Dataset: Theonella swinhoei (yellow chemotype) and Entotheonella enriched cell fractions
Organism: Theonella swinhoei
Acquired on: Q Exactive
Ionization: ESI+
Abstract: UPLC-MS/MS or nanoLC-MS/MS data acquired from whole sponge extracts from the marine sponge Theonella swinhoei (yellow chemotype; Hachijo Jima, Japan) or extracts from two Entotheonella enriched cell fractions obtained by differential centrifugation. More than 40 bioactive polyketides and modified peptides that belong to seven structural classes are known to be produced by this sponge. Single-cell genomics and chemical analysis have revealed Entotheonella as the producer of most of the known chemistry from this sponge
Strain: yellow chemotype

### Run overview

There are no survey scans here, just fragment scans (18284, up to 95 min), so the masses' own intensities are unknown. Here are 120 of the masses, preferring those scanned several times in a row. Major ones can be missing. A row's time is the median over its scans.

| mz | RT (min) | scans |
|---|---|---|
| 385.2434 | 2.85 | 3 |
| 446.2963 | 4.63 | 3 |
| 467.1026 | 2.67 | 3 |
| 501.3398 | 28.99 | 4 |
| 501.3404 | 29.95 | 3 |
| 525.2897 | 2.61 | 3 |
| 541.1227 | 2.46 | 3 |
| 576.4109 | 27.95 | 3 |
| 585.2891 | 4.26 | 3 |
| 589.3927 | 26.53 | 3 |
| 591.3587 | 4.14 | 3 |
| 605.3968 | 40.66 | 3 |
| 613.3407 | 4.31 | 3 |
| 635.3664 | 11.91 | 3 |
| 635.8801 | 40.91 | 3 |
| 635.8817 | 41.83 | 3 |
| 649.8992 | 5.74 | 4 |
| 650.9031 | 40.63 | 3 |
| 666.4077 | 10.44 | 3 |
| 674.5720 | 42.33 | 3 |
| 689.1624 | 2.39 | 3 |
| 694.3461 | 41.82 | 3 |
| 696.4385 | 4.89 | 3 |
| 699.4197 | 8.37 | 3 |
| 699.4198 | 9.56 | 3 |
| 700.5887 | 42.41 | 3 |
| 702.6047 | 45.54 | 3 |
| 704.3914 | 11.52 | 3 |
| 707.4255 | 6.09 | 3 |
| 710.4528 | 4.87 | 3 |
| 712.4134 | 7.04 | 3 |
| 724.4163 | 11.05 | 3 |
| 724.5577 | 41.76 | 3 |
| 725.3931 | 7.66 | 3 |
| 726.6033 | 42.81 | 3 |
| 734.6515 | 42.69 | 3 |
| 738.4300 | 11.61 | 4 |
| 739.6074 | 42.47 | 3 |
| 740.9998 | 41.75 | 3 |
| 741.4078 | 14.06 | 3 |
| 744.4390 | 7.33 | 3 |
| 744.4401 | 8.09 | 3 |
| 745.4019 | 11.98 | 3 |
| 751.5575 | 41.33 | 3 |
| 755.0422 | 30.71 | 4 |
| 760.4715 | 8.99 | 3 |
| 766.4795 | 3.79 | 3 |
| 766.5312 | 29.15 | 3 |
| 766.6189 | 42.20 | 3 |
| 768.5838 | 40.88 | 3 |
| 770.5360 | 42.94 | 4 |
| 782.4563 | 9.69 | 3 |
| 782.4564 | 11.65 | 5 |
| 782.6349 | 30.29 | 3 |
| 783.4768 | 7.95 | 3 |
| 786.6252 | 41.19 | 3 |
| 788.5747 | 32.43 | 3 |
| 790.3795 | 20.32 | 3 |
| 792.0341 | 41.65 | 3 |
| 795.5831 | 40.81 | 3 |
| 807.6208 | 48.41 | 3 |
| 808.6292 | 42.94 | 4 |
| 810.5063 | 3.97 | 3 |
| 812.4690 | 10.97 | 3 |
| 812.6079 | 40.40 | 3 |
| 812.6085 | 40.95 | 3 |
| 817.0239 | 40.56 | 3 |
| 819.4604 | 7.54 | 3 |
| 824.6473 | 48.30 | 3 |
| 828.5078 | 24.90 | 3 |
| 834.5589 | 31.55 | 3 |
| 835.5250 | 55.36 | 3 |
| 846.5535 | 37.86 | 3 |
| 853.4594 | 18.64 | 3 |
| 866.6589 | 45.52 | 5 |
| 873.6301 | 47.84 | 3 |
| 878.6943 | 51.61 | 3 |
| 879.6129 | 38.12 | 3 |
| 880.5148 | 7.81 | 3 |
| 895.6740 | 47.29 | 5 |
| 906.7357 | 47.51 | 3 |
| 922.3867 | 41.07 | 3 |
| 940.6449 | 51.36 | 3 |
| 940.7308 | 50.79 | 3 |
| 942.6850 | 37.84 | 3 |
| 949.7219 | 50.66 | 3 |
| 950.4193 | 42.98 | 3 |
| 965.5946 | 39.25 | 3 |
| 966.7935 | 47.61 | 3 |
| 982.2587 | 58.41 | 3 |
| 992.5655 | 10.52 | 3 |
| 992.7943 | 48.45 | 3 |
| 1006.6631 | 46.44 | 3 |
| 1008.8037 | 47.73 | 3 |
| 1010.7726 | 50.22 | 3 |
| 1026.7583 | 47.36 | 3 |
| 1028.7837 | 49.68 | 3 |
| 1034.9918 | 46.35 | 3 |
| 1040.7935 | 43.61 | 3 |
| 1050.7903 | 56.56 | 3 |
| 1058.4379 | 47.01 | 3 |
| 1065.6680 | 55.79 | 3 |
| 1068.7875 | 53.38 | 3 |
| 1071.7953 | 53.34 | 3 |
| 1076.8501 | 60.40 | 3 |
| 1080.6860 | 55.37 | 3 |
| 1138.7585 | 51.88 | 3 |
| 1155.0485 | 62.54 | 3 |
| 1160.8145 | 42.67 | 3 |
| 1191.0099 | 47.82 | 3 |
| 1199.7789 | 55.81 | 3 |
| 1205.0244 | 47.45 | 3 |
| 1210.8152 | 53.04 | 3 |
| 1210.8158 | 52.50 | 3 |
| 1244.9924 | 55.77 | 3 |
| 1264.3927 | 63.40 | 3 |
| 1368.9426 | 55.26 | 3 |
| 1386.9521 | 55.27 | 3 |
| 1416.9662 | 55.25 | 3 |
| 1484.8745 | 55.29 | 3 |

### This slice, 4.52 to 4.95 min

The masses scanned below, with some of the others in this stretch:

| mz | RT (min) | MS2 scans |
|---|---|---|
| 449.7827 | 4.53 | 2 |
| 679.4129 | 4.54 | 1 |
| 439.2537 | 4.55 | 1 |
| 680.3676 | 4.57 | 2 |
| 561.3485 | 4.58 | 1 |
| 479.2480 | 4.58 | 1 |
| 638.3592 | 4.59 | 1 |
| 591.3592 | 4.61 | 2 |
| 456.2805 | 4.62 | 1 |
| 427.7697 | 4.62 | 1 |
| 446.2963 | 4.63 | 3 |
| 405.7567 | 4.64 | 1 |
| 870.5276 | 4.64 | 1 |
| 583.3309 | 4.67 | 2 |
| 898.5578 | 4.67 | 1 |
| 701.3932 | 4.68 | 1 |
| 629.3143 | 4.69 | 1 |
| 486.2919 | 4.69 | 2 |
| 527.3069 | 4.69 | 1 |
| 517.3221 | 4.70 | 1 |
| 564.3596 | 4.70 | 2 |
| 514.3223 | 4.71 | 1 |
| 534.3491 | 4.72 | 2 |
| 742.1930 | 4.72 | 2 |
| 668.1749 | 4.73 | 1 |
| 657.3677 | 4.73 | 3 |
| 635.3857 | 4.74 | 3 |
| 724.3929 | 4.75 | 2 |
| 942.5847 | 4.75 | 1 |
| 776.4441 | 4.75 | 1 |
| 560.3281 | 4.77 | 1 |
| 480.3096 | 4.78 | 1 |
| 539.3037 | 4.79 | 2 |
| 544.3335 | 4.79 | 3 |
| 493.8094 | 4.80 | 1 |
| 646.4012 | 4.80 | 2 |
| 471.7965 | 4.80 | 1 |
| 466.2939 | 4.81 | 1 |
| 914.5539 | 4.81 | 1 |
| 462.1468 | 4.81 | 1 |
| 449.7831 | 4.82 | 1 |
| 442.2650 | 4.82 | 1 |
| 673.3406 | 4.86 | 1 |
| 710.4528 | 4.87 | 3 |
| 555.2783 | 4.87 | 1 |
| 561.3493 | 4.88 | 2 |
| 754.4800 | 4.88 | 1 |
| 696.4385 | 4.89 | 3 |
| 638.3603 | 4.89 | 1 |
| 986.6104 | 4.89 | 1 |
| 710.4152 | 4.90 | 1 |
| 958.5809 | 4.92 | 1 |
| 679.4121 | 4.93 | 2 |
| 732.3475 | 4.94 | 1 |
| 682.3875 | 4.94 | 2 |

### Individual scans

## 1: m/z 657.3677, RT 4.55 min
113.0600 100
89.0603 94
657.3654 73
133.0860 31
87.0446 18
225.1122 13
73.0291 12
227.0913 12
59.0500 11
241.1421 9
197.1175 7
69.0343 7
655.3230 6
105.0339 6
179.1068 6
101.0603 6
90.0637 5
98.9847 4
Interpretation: [M+Na]+ of C28H58O15; best candidate, uncertain: HO-PEG14-OH, OCCOCCOCCOCCOCCOCCOCCOCCOCCOCCOCCOCCOCCOCCO. Another ion of the same compound would help confirm this. Confidence 0.57.
Assigned peaks: m/z 59.0500 C3H7O+; m/z 69.0343 C4H5O+; m/z 73.0291 C3H5O2+; m/z 87.0446 C4H7O2+; m/z 89.0603 C4H9O2+; m/z 101.0603 C5H9O2+; m/z 105.0339 C7H5O+; m/z 113.0600 C6H9O2+; m/z 657.3654 precursor

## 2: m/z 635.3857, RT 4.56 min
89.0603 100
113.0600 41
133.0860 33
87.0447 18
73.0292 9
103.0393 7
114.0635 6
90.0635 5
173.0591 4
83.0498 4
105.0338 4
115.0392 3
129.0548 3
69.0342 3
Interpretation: Appears at about the same time as scan 1, and together they fit one molecule, C28H58O15, as [M+Na]+ there and [M+H]+ here. The ion is then C28H59O15+.
Assigned peaks: m/z 73.0292 C3H5O2+; m/z 87.0447 C4H7O2+; m/z 89.0603 C4H9O2+; m/z 103.0393 C4H7O3+; m/z 113.0600 C6H9O2+

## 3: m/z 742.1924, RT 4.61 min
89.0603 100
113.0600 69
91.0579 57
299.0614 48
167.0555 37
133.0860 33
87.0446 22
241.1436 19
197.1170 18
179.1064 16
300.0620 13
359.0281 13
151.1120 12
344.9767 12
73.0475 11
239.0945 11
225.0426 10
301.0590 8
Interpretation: By mass alone: 89.0603 C4H9O2+, 87.0446 C4H7O2+.

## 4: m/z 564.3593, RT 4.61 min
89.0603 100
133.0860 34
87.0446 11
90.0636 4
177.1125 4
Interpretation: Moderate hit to dodecaethylene glycol, O(CCOCCO)CCOCCOCCOCCOCCOCCOCCOCCOCCOCCO; C24H50O13 as [M+NH4]+. The formula is firmer than the structure.
Assigned peaks: m/z 87.0446 C4H7O2+; m/z 89.0603 C4H9O2+; m/z 177.1125 C8H17O4+

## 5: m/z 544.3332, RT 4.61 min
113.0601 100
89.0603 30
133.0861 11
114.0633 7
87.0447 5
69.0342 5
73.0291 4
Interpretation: [M+NH4]+ of C24H46O12; a weak lead is C=C(C)C(=O)OCCOCCOCCOCCOCCOCCOCCOCCOCCOCCO or something close to it. Confidence 0.50.
Assigned peaks: m/z 69.0342 C4H5O+; m/z 87.0447 C4H7O2+; m/z 89.0603 C4H9O2+; m/z 113.0601 C6H9O2+
Chance of each structure for C24H46O12 [M+NH4]+: C=C(C)C(=O)OCCOCCOCCOCCOCCOCCOCCOCCOCCOCCO, p=41%; C#COCCOCCOCCOCCOCCOCCOCCOCCOCCOCCOCCO, p=7%; none of these, p=52%

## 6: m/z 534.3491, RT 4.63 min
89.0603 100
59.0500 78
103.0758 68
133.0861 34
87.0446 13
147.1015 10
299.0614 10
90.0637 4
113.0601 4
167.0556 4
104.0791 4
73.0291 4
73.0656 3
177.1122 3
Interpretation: Likely COCCOCCOCCOCCOCCOCCOCCOCCOCCOCCOCCO (C23H48O12, [M+NH4]+). Confidence 0.72. Class: Organooxygen compounds.
Assigned peaks: m/z 59.0500 C3H7O+; m/z 87.0446 C4H7O2+; m/z 89.0603 C4H9O2+; m/z 103.0758 C5H11O2+ (piece *CCOCCOC); m/z 113.0601 C6H9O2+; m/z 147.1015 C7H15O3+ (piece *CCOCCOCCOC)
Chance of each structure for C23H48O12 [M+NH4]+: COCCOCCOCCOCCOCCOCCOCCOCCOCCOCCOCCO, p=72%; none of these, p=28%

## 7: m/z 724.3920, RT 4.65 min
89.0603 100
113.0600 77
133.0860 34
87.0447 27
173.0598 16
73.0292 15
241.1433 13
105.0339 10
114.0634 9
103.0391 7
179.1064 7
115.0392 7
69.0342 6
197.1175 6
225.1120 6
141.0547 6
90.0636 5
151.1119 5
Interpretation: Tentative formulas, best first: C37H58NO13+ 0.15; C30H62NO18+ 0.13. By mass alone: 103.0391 C4H7O3+, 89.0603 C4H9O2+, 87.0447 C4H7O2+, 73.0292 C3H5O2+.

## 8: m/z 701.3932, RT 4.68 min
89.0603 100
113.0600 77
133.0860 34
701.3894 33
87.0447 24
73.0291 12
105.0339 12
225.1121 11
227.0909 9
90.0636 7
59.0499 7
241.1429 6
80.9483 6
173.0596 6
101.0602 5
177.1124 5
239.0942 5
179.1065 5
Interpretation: Likely HO-PEG15-OH, OCCOCCOCCOCCOCCOCCOCCOCCOCCOCCOCCOCCOCCOCCOCCO (C30H62O16, [M+Na]+). Another ion of the same compound would help confirm this. Confidence 0.80.
Assigned peaks: m/z 59.0499 C3H7O+; m/z 73.0291 C3H5O2+; m/z 87.0447 C4H7O2+; m/z 89.0603 C4H9O2+ (piece *CCOCCO); m/z 101.0602 C5H9O2+; m/z 105.0339 C7H5O+; m/z 113.0600 C6H9O2+; m/z 177.1124 C8H17O4+ (piece *CCOCCOCCOCCO); m/z 239.0942 C12H15O5+; m/z 701.3894 precursor

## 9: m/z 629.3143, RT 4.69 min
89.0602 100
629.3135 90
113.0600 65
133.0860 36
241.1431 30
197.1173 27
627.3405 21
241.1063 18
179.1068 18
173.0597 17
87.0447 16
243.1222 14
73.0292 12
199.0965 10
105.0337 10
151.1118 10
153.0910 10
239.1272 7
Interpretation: Likely HO-PEG13-OH, OCCOCCOCCOCCOCCOCCOCCOCCOCCOCCOCCOCCOCCO (C26H54O14, [M+K]+). Confidence 0.88. Class: Organooxygen compounds. Another ion of the same compound would help confirm this.
Assigned peaks: m/z 73.0292 C3H5O2+; m/z 87.0447 C4H7O2+; m/z 89.0602 C4H9O2+ (piece *CCOCCO); m/z 105.0337 C7H5O+; m/z 113.0600 C6H9O2+; m/z 151.1118 C10H15O+; m/z 153.0910 C9H13O2+; m/z 179.1068 C11H15O2+; m/z 197.1173 C11H17O3+; m/z 199.0965 C10H15O4+; m/z 239.1272 C13H19O4+; m/z 241.1063 C12H17O5+; m/z 241.1431 C13H21O4+; m/z 243.1222 C12H19O5+; m/z 629.3135 precursor

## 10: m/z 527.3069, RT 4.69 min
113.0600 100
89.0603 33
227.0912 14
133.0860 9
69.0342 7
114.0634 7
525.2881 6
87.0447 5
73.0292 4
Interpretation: Ion C24H47O12+, likely [M+H]+ of C24H46O12; structure open. Confidence 0.74.
Assigned peaks: m/z 69.0342 C4H5O+; m/z 87.0447 C4H7O2+; m/z 89.0603 C4H9O2+; m/z 113.0600 C6H9O2+; m/z 227.0912 C11H15O5+
Chance of each structure for C24H46O12 [M+H]+: C=C(C)C(=O)OCCOCCOCCOCCOCCOCCOCCOCCOCCOCCO, p=58%; none of these, p=42%

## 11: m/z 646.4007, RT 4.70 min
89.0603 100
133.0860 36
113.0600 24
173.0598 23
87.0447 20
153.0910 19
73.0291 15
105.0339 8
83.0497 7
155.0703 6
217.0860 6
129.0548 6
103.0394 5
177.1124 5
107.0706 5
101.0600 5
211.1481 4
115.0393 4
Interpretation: By mass alone: 89.0603 C4H9O2+, 87.0447 C4H7O2+, 73.0291 C3H5O2+.

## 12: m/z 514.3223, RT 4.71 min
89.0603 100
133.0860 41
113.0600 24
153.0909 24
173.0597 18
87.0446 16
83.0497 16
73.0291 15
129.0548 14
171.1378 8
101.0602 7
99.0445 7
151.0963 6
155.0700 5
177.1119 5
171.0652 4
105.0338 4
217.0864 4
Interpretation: Ion formula probably C23H48NO11+. This spectrum alone may not be enough to confirm it. Confidence 0.61.
Assigned peaks: m/z 73.0291 C3H5O2+; m/z 83.0497 C5H7O+; m/z 87.0446 C4H7O2+; m/z 89.0603 C4H9O2+; m/z 99.0445 C5H7O2+; m/z 101.0602 C5H9O2+; m/z 113.0600 C6H9O2+; m/z 129.0548 C6H9O3+; m/z 151.0963 C6H15O4+; m/z 153.0909 C9H13O2+; m/z 155.0700 C8H11O3+; m/z 171.1378 C10H19O2+; m/z 177.1119 C8H17O4+

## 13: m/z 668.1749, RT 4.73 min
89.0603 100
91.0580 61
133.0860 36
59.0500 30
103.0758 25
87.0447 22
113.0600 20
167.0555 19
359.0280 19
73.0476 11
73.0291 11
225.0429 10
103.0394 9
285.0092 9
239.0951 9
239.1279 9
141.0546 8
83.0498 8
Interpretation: By mass alone: 103.0394 C4H7O3+, 89.0603 C4H9O2+, 87.0447 C4H7O2+, 73.0291 C3H5O2+, 59.0500 C3H7O+.

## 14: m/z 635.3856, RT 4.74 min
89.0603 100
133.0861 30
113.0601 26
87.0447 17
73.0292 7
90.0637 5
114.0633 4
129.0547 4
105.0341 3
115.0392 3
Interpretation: Elutes with scan 1, and together they fit one molecule, C28H58O15, as [M+Na]+ there and [M+H]+ here. Likely HO-PEG14-OH, OCCOCCOCCOCCOCCOCCOCCOCCOCCOCCOCCOCCOCCOCCO (C28H58O15, [M+H]+). A better scan would help confirm this. Confidence 0.77.
Assigned peaks: m/z 73.0292 C3H5O2+; m/z 87.0447 C4H7O2+; m/z 89.0603 C4H9O2+ (piece *CCOCCO); m/z 113.0601 C6H9O2+
Chance of each structure for C28H58O15 [M+H]+: HO-PEG14-OH, OCCOCCOCCOCCOCCOCCOCCOCCOCCOCCOCCOCCOCCOCCO, p=77%; none of these, p=23%

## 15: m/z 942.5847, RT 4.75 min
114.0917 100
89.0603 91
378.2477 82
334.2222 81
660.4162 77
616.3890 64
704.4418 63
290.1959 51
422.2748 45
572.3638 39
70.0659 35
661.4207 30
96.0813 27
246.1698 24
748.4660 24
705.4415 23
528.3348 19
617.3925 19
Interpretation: By mass alone: 89.0603 C4H9O2+, 70.0659 C4H8N+.

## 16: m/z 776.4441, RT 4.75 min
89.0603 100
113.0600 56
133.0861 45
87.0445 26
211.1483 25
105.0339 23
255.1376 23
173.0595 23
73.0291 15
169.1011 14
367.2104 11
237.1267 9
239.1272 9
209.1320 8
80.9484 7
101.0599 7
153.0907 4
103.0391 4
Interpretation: By mass alone: 89.0603 C4H9O2+, 87.0445 C4H7O2+, 73.0291 C3H5O2+.

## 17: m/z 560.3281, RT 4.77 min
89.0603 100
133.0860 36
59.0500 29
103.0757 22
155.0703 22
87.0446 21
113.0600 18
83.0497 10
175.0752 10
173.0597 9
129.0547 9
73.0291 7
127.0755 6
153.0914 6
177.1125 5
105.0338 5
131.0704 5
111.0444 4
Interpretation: By mass alone: 89.0603 C4H9O2+, 87.0446 C4H7O2+, 73.0291 C3H5O2+, 59.0500 C3H7O+.

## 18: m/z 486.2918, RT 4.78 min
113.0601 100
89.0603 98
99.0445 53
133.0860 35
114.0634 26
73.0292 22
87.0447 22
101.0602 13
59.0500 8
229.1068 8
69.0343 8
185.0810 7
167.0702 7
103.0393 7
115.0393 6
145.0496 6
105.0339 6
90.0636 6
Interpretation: Tentative formulas, best first: C21H44NO11+ 0.13; C25H44NO6S+ 0.08. By mass alone: 103.0393 C4H7O3+, 89.0603 C4H9O2+, 87.0447 C4H7O2+, 73.0292 C3H5O2+, 59.0500 C3H7O+.

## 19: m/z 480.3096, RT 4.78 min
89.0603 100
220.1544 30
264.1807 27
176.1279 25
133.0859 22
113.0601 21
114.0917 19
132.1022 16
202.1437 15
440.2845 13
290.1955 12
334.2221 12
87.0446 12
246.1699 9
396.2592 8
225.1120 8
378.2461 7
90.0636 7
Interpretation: By mass alone: 89.0603 C4H9O2+, 87.0446 C4H7O2+.

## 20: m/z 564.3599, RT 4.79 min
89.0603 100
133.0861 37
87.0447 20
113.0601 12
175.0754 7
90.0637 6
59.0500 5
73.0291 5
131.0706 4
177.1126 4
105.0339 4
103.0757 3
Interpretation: Level 3: C24H50O13 | [M+NH4]+ | dodecaethylene glycol or isomer | OCCOCCOCCOCCOCCOCCOCCOCCOCCOCCOCCOCCO.
Assigned peaks: m/z 87.0447 C4H7O2+; m/z 89.0603 C4H9O2+; m/z 131.0706 C6H11O3+; m/z 177.1126 C8H17O4+

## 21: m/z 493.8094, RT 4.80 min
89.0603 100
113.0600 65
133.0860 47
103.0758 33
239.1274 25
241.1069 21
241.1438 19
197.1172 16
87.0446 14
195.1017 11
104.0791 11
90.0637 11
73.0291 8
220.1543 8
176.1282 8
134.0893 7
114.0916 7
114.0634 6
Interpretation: By mass alone: 89.0603 C4H9O2+, 87.0446 C4H7O2+, 73.0291 C3H5O2+.

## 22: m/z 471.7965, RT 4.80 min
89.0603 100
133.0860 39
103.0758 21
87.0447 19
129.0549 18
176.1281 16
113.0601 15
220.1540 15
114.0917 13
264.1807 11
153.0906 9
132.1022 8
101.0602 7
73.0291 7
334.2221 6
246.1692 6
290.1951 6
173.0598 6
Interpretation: By mass alone: 89.0603 C4H9O2+, 87.0447 C4H7O2+, 73.0291 C3H5O2+.

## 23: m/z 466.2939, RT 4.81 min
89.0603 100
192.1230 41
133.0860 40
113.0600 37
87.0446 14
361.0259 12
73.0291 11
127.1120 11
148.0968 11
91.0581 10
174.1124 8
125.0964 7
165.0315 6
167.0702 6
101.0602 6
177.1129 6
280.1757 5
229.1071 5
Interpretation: Tentative formulas, best first: C22H45NO7P+ 0.22. By mass alone: 148.0968 C6H14NO3+, 89.0603 C4H9O2+, 87.0446 C4H7O2+, 73.0291 C3H5O2+.

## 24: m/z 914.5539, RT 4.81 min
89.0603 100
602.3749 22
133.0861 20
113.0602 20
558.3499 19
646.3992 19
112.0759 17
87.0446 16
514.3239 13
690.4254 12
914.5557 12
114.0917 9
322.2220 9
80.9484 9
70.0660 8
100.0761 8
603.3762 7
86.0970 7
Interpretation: By mass alone: 89.0603 C4H9O2+, 87.0446 C4H7O2+, 86.0970 C5H12N+, 70.0660 C4H8N+.

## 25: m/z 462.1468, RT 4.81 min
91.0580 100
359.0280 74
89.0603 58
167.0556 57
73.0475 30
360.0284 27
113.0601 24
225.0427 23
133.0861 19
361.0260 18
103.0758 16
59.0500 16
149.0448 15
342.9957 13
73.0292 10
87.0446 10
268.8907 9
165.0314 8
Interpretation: Reads as siloxane background ion. Confidence 0.95.

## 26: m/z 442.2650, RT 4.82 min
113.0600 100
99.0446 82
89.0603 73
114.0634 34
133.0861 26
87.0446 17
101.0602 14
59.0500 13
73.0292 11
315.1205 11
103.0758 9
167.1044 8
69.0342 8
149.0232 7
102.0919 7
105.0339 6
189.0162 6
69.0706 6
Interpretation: By mass alone: 89.0603 C4H9O2+, 87.0446 C4H7O2+, 73.0292 C3H5O2+, 69.0706 C5H9+, 59.0500 C3H7O+.

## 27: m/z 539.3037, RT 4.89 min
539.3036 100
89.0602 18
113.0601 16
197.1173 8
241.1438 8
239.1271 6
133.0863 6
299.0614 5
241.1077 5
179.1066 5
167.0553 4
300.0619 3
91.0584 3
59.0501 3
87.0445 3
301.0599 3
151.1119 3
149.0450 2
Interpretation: [M+Na]+ of C23H48O12; best candidate, uncertain: COCCOCCOCCOCCOCCOCCOCCOCCOCCOCCOCCO. Another ion of the same compound would help confirm this. Confidence 0.52.
Assigned peaks: m/z 59.0501 C3H7O+; m/z 87.0445 C4H7O2+; m/z 89.0602 C4H9O2+; m/z 113.0601 C6H9O2+; m/z 149.0450 C5H9O5+; m/z 151.1119 C10H15O+; m/z 167.0553 C5H11O6+; m/z 539.3036 precursor

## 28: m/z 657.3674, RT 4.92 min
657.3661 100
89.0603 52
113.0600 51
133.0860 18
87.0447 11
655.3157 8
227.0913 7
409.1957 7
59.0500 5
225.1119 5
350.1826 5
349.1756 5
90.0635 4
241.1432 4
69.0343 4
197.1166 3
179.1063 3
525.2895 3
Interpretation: Appears at about the same time as scan 14, and together they fit one molecule, C28H58O15, as [M+H]+ there and [M+Na]+ here. Likely HO-PEG14-OH, OCCOCCOCCOCCOCCOCCOCCOCCOCCOCCOCCOCCOCCOCCO (C28H58O15, [M+Na]+). Another ion of the same compound would help confirm this. Confidence 0.77.
Assigned peaks: m/z 59.0500 C3H7O+; m/z 69.0343 C4H5O+; m/z 87.0447 C4H7O2+; m/z 89.0603 C4H9O2+ (piece *CCOCCO); m/z 113.0600 C6H9O2+; m/z 525.2895 C22H46NaO12+; m/z 657.3661 precursor

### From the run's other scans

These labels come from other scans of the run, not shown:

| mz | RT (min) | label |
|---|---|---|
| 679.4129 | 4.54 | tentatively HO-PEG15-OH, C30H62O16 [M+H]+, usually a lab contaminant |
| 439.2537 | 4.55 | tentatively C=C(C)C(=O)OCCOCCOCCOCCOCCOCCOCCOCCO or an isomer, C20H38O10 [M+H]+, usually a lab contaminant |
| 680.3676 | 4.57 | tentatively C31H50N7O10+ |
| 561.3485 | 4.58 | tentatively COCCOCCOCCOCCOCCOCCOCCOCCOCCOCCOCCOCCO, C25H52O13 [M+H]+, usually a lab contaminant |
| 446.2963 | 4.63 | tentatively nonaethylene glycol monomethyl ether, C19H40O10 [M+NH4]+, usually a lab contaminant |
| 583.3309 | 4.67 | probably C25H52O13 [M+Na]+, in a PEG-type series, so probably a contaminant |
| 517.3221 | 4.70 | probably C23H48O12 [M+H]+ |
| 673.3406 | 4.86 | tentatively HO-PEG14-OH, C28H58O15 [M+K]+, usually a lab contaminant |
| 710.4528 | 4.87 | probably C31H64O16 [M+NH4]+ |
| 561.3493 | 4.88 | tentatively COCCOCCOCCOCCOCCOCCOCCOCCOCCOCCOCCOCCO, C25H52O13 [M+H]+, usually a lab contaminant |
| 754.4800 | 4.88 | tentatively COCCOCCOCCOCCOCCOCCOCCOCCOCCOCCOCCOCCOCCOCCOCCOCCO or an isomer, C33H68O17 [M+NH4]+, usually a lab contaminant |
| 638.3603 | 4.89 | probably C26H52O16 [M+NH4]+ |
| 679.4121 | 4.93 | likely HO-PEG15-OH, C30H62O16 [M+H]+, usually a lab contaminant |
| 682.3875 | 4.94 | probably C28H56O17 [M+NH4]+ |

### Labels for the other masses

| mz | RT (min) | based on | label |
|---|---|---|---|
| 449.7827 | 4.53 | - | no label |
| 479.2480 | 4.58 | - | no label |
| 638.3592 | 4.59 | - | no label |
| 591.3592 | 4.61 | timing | probably [M+H]+ of the molecule that gives 629.3143 (likely HO-PEG13-OH), usually a lab contaminant |
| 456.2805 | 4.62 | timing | probably [M+NH4]+ of the molecule that gives 439.2537 (tentatively C=C(C)C(=O)OCCOCCOCCOCCOCCOCCOCCOCCO or an isomer), usually a lab contaminant |
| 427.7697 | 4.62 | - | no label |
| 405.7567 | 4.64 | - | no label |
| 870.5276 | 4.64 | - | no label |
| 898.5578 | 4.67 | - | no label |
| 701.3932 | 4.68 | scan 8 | likely HO-PEG15-OH, C30H62O16 [M+Na]+, usually a lab contaminant |
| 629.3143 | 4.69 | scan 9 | likely HO-PEG13-OH, C26H54O14 [M+K]+, usually a lab contaminant |
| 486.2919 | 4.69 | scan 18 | no label |
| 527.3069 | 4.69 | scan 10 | probably C24H46O12 [M+H]+ |
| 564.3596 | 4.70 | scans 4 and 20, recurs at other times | tentatively dodecaethylene glycol or an isomer, C24H50O13 [M+NH4]+, usually a lab contaminant (perhaps background, or a peak's tail) |
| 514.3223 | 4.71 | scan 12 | tentatively C23H48NO11+ |
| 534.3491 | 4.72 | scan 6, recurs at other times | likely COCCOCCOCCOCCOCCOCCOCCOCCOCCOCCOCCO, C23H48O12 [M+NH4]+, usually a lab contaminant (perhaps background, or a peak's tail) |
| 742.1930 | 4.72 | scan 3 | no label |
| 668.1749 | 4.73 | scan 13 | no label |
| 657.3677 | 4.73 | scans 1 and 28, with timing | probably [M+Na]+ of the molecule that gives 635.3857 (likely HO-PEG14-OH), usually a lab contaminant |
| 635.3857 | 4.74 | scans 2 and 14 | likely HO-PEG14-OH, C28H58O15 [M+H]+, usually a lab contaminant |
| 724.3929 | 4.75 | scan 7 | no label |
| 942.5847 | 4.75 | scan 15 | no label |
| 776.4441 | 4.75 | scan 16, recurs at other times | no label (perhaps background, or a peak's tail) |
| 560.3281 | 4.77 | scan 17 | no label |
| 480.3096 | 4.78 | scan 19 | no label |
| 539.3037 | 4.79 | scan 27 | tentatively COCCOCCOCCOCCOCCOCCOCCOCCOCCOCCOCCO, C23H48O12 [M+Na]+, usually a lab contaminant |
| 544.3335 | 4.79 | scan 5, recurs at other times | tentatively C=C(C)C(=O)OCCOCCOCCOCCOCCOCCOCCOCCOCCOCCO or an isomer, C24H46O12 [M+NH4]+, usually a lab contaminant (perhaps background, or a peak's tail) |
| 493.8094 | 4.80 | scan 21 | no label |
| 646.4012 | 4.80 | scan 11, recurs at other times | no label (perhaps background, or a peak's tail) |
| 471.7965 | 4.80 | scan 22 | no label |
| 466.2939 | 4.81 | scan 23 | no label |
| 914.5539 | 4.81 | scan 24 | no label |
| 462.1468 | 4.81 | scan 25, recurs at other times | probably a siloxane background ion (perhaps background, or a peak's tail) |
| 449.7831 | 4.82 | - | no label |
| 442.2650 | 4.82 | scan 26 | no label |
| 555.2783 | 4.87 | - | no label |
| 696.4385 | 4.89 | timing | probably [M+NH4]+ of the molecule that gives 679.4121 (likely HO-PEG15-OH), usually a lab contaminant |
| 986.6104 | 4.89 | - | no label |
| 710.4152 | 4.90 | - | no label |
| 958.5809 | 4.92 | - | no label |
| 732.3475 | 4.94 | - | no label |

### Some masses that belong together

- At 4.55 min, 2 masses probably come from one molecule, tentatively C=C(C)C(=O)OCCOCCOCCOCCOCCOCCOCCOCCO or an isomer (C20H38O10), usually a lab contaminant: 439.2537 [M+H]+ and 456.2805 [M+NH4]+.
- At 4.69 min, 2 masses probably come from one molecule, likely HO-PEG13-OH (C26H54O14), usually a lab contaminant: 629.3143 [M+K]+ and 591.3592 [M+H]+.
- At 4.74 min, 2 masses probably come from one molecule, likely HO-PEG14-OH (C28H58O15), usually a lab contaminant: 635.3857 [M+H]+ and 657.3677 [M+Na]+.
- At 4.93 min, 2 masses probably come from one molecule, likely HO-PEG15-OH (C30H62O16), usually a lab contaminant: 679.4121 [M+H]+ and 696.4385 [M+NH4]+.